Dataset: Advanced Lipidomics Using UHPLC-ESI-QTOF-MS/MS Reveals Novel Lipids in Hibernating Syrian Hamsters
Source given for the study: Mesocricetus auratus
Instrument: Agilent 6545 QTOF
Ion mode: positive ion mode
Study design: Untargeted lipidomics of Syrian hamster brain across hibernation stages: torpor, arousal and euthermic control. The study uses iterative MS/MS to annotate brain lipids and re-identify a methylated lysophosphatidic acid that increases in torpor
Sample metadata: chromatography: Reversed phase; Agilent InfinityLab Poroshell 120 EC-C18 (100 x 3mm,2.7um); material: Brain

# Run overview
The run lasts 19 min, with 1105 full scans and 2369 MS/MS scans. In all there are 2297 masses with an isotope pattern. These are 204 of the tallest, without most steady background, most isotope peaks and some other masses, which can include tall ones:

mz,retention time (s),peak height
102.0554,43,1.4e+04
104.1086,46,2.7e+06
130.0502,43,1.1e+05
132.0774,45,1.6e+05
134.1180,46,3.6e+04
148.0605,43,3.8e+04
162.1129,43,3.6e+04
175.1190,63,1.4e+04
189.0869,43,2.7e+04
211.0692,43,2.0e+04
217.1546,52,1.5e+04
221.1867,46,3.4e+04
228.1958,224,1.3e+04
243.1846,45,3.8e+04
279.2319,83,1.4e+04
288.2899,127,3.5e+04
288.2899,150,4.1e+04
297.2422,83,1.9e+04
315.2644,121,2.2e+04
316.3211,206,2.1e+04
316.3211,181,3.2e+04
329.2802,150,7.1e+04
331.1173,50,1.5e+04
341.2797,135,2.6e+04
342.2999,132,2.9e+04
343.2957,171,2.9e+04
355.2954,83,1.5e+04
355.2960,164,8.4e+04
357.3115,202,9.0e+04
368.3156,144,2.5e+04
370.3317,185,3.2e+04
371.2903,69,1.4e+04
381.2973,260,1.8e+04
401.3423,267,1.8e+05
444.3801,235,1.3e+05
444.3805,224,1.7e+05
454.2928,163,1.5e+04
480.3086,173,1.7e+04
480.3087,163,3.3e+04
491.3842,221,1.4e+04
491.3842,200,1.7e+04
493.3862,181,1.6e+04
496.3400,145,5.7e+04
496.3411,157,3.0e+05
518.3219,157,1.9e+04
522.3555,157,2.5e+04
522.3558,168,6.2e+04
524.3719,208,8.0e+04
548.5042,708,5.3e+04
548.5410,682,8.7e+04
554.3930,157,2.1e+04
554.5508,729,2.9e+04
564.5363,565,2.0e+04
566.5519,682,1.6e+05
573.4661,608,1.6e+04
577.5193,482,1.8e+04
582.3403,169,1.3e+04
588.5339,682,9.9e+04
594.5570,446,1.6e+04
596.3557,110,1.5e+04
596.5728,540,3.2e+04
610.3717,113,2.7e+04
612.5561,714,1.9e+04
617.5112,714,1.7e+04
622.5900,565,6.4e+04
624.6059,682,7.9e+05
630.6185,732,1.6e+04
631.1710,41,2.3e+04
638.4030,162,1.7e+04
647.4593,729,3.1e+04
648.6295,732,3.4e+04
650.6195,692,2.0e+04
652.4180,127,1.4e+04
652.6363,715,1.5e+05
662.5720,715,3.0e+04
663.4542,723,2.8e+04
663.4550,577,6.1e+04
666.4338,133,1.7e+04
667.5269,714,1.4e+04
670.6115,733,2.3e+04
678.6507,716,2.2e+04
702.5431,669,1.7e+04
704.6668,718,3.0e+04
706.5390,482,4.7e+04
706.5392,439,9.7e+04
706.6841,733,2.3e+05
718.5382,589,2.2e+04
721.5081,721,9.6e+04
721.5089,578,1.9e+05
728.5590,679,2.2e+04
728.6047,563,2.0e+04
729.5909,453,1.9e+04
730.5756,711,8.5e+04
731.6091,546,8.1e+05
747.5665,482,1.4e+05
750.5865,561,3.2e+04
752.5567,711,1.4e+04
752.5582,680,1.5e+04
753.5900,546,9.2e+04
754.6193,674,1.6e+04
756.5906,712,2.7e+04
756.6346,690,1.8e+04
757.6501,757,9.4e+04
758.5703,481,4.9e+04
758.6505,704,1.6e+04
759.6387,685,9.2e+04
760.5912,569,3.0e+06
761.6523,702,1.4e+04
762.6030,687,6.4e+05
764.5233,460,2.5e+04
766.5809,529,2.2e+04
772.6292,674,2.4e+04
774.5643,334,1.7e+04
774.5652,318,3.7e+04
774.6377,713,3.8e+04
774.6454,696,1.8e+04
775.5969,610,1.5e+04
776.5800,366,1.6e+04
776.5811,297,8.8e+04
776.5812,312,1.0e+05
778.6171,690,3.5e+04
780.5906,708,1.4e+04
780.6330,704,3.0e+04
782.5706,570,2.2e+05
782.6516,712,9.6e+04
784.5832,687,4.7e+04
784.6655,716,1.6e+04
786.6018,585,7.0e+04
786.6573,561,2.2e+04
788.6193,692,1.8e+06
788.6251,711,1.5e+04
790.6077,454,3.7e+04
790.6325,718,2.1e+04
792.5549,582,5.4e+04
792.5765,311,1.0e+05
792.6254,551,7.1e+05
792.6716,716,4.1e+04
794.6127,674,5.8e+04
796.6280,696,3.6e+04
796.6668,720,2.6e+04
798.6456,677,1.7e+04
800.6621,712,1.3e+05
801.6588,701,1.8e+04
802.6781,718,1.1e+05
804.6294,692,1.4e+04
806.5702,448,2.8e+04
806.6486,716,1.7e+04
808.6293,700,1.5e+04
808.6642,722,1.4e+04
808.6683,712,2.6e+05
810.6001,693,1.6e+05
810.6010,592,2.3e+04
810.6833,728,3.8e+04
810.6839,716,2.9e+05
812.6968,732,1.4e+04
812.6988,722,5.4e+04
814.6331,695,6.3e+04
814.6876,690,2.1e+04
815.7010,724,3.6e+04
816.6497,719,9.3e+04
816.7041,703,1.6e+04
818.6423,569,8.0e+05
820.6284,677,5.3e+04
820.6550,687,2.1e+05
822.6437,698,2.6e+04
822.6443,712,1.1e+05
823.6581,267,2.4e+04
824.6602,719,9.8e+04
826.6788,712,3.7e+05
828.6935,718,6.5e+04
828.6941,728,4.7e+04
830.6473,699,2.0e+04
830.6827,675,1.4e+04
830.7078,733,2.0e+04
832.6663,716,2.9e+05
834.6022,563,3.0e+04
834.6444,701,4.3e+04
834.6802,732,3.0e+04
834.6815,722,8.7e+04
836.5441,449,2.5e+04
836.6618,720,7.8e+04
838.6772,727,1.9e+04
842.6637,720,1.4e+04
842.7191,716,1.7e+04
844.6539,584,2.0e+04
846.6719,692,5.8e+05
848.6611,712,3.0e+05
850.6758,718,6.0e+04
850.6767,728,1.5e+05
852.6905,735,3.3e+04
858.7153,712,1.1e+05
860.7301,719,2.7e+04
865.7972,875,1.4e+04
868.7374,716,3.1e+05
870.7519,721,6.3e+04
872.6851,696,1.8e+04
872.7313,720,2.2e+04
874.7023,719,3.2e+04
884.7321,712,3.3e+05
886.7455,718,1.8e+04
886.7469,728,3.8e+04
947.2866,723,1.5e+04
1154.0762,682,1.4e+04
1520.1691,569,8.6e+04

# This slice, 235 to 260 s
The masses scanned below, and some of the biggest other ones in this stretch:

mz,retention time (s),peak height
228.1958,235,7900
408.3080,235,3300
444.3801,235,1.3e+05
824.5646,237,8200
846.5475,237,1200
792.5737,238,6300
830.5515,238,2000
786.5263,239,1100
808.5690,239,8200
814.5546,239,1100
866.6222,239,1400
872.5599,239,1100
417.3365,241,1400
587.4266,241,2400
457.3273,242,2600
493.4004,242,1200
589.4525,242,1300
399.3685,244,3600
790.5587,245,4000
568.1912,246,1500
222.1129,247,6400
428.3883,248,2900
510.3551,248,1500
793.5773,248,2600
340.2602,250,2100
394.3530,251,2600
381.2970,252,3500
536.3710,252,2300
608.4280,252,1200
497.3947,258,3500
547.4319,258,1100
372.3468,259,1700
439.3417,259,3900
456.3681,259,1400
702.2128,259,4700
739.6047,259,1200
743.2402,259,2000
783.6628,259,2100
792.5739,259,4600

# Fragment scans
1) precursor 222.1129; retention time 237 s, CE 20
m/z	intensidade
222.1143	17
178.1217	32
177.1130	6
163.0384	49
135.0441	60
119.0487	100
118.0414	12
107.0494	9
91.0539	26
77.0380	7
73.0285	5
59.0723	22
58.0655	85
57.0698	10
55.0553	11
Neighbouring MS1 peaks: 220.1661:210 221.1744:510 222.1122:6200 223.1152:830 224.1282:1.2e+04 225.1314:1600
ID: Composition C12H16NO3+; not identified further.
Annotated peaks: 57.0698: C4H9+ | 58.0655: C3H8N+ | 73.0285: C3H5O2+ | 77.0380: C6H5+ | 91.0539: C7H7+ | 107.0494: C7H7O+ | 118.0414: C8H6O+• | 119.0487: C8H7O+ | 135.0441: C8H7O2+ (loss of C4H9NO) | 163.0384: C9H7O3+ (loss of C3H9N) | 178.1217: C11H16NO+ (loss of CO2) | 222.1143: precursor

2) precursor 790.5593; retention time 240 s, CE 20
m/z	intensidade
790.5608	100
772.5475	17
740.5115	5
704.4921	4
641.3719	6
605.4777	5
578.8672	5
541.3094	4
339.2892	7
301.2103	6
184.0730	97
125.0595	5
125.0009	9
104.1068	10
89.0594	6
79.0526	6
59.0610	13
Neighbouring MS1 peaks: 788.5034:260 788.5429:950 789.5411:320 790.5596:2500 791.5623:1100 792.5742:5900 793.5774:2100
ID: Tentatively the lipid PC 34:2;O2 (C42H80NO10P, [M+H]+).
Annotated peaks: 104.1068: C5H14NO+ | 125.0595: C7H9O2+ | 184.0730: C5H15NO4P+ | 339.2892: C21H39O3+ | 605.4777: C37H65O6+ | 772.5475: C42H79NO9P+ (loss of H2O) | 790.5608: precursor

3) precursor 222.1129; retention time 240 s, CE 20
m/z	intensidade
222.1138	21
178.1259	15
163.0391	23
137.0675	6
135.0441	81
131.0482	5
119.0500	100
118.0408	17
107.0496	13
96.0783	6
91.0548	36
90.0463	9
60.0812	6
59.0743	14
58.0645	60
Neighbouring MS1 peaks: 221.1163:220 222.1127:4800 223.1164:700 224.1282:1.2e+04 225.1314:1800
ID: Composition C12H16NO3+; not identified further.
Annotated peaks: 58.0645: C3H8N+ | 60.0812: C3H10N+ | 91.0548: C7H7+ | 107.0496: C7H7O+ | 118.0408: C8H6O+• | 119.0500: C8H7O+ | 131.0482: C9H7O+ (loss of C3H9NO2) | 135.0441: C8H7O2+ (loss of C4H9NO) | 163.0391: C9H7O3+ (loss of C3H9N) | 222.1138: precursor

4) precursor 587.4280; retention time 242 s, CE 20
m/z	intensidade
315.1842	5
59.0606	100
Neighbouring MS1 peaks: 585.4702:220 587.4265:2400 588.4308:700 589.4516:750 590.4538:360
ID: Fragments with one fitting formula: 59.0606 C2H7N2+. Candidate ion formulas, none certain: C31H59N2O8+ 0.49. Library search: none.

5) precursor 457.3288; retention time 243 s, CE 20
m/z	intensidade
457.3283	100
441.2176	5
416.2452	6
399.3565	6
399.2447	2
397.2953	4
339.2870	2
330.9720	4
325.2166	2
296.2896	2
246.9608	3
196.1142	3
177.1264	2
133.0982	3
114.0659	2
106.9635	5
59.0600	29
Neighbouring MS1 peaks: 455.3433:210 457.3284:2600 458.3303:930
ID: Fragments with one fitting formula: 114.0659 C4H8N3O+, 59.0600 C2H7N2+. No confident formula. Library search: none.

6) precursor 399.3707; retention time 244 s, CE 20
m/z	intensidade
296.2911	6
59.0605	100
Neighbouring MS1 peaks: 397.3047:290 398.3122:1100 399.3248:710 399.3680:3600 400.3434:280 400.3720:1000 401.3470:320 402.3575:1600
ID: Fragments with one fitting formula: 59.0605 C2H7N2+. Candidate ion formulas, none certain: C22H47N4O2+ 0.34. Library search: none.

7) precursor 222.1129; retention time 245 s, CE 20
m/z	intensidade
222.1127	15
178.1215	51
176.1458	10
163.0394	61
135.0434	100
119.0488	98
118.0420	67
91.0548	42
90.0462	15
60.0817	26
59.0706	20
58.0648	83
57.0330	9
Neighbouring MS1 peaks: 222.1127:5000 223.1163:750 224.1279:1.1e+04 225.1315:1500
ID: Composition C12H16NO3+; not identified further.
Annotated peaks: 57.0330: C3H5O+ | 58.0648: C3H8N+ | 60.0817: C3H10N+ | 90.0462: C7H6+• | 91.0548: C7H7+ | 118.0420: C8H6O+• | 119.0488: C8H7O+ | 135.0434: C8H7O2+ (loss of C4H9NO) | 163.0394: C9H7O3+ (loss of C3H9N) | 222.1127: precursor

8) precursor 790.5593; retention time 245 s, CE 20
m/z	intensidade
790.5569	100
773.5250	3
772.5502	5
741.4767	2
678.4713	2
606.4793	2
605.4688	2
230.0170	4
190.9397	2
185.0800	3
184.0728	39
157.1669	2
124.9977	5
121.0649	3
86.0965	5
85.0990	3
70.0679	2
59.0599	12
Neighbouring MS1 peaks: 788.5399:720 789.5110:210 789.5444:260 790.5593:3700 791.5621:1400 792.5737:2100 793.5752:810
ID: Ion formula probably C42H81NO10P+. This ion alone may not settle the call.
Annotated peaks: 86.0965: C5H12N+ | 121.0649: C8H9O+ | 184.0728: C5H15NO4P+ | 185.0800: C9H13O4+ | 678.4713: C35H69NO9P+ | 772.5502: C42H79NO9P+ (loss of H2O) | 790.5569: precursor

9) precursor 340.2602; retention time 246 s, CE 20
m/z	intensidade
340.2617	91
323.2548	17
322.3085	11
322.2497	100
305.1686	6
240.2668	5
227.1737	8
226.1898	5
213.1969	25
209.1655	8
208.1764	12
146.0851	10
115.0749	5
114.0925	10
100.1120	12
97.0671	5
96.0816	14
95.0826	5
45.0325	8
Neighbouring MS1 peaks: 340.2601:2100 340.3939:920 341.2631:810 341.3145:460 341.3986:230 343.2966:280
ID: Candidate ion formulas, none certain: C18H34N3O3+ 0.70. If right, neutral C18H33N3O3, [M+H]+. If C18H34N3O3+: assigned ions: 322.2497 C18H32N3O2+, 213.1969 C12H25N2O+, 209.1655 C12H21N2O+, 115.0749 C6H11O2+, 100.1120 C6H14N+, 96.0816 C6H10N+. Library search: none.

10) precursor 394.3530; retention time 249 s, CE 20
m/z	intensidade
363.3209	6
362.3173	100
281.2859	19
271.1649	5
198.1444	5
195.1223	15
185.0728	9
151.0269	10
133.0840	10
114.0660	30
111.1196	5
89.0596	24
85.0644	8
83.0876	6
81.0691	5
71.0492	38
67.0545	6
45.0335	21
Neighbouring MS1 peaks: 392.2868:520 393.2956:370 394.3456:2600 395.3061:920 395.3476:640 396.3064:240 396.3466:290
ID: Fragments with one fitting formula: 114.0660 C4H8N3O+, 89.0596 C4H9O2+, 85.0644 C5H9O+, 71.0492 C4H7O+, 67.0545 C5H7+, 45.0335 C2H5O+. No confident formula. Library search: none.

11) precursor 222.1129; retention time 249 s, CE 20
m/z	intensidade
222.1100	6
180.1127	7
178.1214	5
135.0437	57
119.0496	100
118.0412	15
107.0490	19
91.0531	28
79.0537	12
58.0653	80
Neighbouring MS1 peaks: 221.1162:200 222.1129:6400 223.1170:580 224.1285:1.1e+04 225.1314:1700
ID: Composition C12H16NO3+; not identified further.
Annotated peaks: 58.0653: C3H8N+ | 79.0537: C6H7+ | 107.0490: C7H7O+ | 118.0412: C8H6O+• | 119.0496: C8H7O+ | 135.0437: C8H7O2+ (loss of C4H9NO) | 222.1100: precursor

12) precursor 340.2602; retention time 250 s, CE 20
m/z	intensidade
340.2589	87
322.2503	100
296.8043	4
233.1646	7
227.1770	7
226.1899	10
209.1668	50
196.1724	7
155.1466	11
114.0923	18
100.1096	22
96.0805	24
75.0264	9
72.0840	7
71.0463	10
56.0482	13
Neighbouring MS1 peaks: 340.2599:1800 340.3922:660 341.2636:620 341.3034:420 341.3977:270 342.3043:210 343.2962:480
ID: Ion formula probably C18H34N3O3+. The call may need more than this one scan.

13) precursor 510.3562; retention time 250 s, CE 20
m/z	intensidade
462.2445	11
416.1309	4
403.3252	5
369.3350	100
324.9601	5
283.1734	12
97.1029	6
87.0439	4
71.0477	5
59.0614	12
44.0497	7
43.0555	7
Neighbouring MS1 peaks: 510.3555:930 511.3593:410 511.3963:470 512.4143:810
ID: LPE 20:0, C25H52NO7P, [M+H]+; lysophosphatidylethanolamine by its class-specific fragments.
Annotated peaks: 44.0497: C2H6N+ | 87.0439: C4H7O2+ | 369.3350: C23H45O3+

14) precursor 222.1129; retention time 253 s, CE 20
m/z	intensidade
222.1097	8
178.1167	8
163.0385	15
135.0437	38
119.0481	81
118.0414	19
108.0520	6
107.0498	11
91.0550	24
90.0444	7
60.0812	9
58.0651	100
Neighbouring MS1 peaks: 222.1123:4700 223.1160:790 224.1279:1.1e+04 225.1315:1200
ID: Composition C12H16NO3+; not identified further.
Annotated peaks: 58.0651: C3H8N+ | 60.0812: C3H10N+ | 91.0550: C7H7+ | 107.0498: C7H7O+ | 118.0414: C8H6O+• | 119.0481: C8H7O+ | 135.0437: C8H7O2+ (loss of C4H9NO) | 163.0385: C9H7O3+ (loss of C3H9N) | 222.1097: precursor

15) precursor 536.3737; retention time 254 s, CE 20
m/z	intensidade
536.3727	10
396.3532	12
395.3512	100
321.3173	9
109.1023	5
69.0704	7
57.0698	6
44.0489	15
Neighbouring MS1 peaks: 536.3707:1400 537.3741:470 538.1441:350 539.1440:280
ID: Fragments are those of a lysophosphatidylethanolamine. Mass fits LPE 22:1, C27H54NO7P, as [M+H]+.
Annotated peaks: 44.0489: C2H6N+ | 57.0698: C4H9+ | 69.0704: C5H9+ | 395.3512: C25H47O3+ | 536.3727: precursor

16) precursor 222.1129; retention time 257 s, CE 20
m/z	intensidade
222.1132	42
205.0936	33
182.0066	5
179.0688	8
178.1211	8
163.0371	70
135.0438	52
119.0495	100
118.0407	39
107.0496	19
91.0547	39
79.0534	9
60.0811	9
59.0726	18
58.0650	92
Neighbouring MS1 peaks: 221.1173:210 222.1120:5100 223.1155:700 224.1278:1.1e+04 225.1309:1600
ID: Composition C12H16NO3+; not identified further.
Annotated peaks: 58.0650: C3H8N+ | 60.0811: C3H10N+ | 79.0534: C6H7+ | 91.0547: C7H7+ | 107.0496: C7H7O+ | 118.0407: C8H6O+• | 119.0495: C8H7O+ | 135.0438: C8H7O2+ (loss of C4H9NO) | 222.1132: precursor

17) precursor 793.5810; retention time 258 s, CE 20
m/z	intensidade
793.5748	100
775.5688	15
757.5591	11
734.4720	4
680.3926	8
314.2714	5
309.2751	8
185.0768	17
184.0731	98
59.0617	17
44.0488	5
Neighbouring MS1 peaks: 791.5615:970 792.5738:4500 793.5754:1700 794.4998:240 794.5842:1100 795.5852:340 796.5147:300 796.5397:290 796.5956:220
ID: Likely the lipid PC 34:1;O2 (C42H82NO10P, [M+H]+). What was isolated is the M+1 isotope of that ion.

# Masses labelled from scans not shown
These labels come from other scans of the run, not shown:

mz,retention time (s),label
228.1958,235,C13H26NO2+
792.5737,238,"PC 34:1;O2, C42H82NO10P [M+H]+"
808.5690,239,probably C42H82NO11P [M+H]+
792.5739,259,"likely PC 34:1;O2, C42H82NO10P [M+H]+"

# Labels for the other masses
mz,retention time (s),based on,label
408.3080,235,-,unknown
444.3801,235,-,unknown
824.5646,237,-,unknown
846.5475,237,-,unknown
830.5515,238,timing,probably [M+Na]+ of the molecule that gives 808.5690 (C42H82NO11P)
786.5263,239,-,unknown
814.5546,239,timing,probably [M+Na]+ of the molecule that gives 792.5737 (PC 34:1;O2)
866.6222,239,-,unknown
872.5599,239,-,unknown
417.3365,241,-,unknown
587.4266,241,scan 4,unknown
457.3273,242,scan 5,unknown
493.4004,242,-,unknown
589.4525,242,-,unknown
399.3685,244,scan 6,unknown
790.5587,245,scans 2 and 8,"tentatively PC 34:2;O2, C42H80NO10P [M+H]+"
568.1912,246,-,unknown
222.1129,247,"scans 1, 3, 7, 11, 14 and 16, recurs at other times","C12H16NO3+ (perhaps background, or a peak's tail)"
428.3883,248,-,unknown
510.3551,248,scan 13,"LPE 20:0, C25H52NO7P [M+H]+"
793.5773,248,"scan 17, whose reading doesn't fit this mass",unknown
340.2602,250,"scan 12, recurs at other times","tentatively C18H34N3O3+ (perhaps background, or a peak's tail)"
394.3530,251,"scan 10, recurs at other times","unknown (perhaps background, or a peak's tail)"
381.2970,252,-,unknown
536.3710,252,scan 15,"LPE 22:1, C27H54NO7P [M+H]+"
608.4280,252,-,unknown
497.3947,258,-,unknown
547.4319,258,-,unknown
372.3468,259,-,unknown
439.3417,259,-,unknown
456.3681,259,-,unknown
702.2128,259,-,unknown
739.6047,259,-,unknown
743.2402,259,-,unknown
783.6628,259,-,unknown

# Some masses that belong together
- At 238 s, 2 masses probably come from one molecule, PC 34:1;O2 (C42H82NO10P): 792.5737 [M+H]+ and 814.5546 [M+Na]+.
- At 239 s, 2 masses probably come from one molecule, C42H82NO11P: 808.5690 [M+H]+ and 830.5515 [M+Na]+.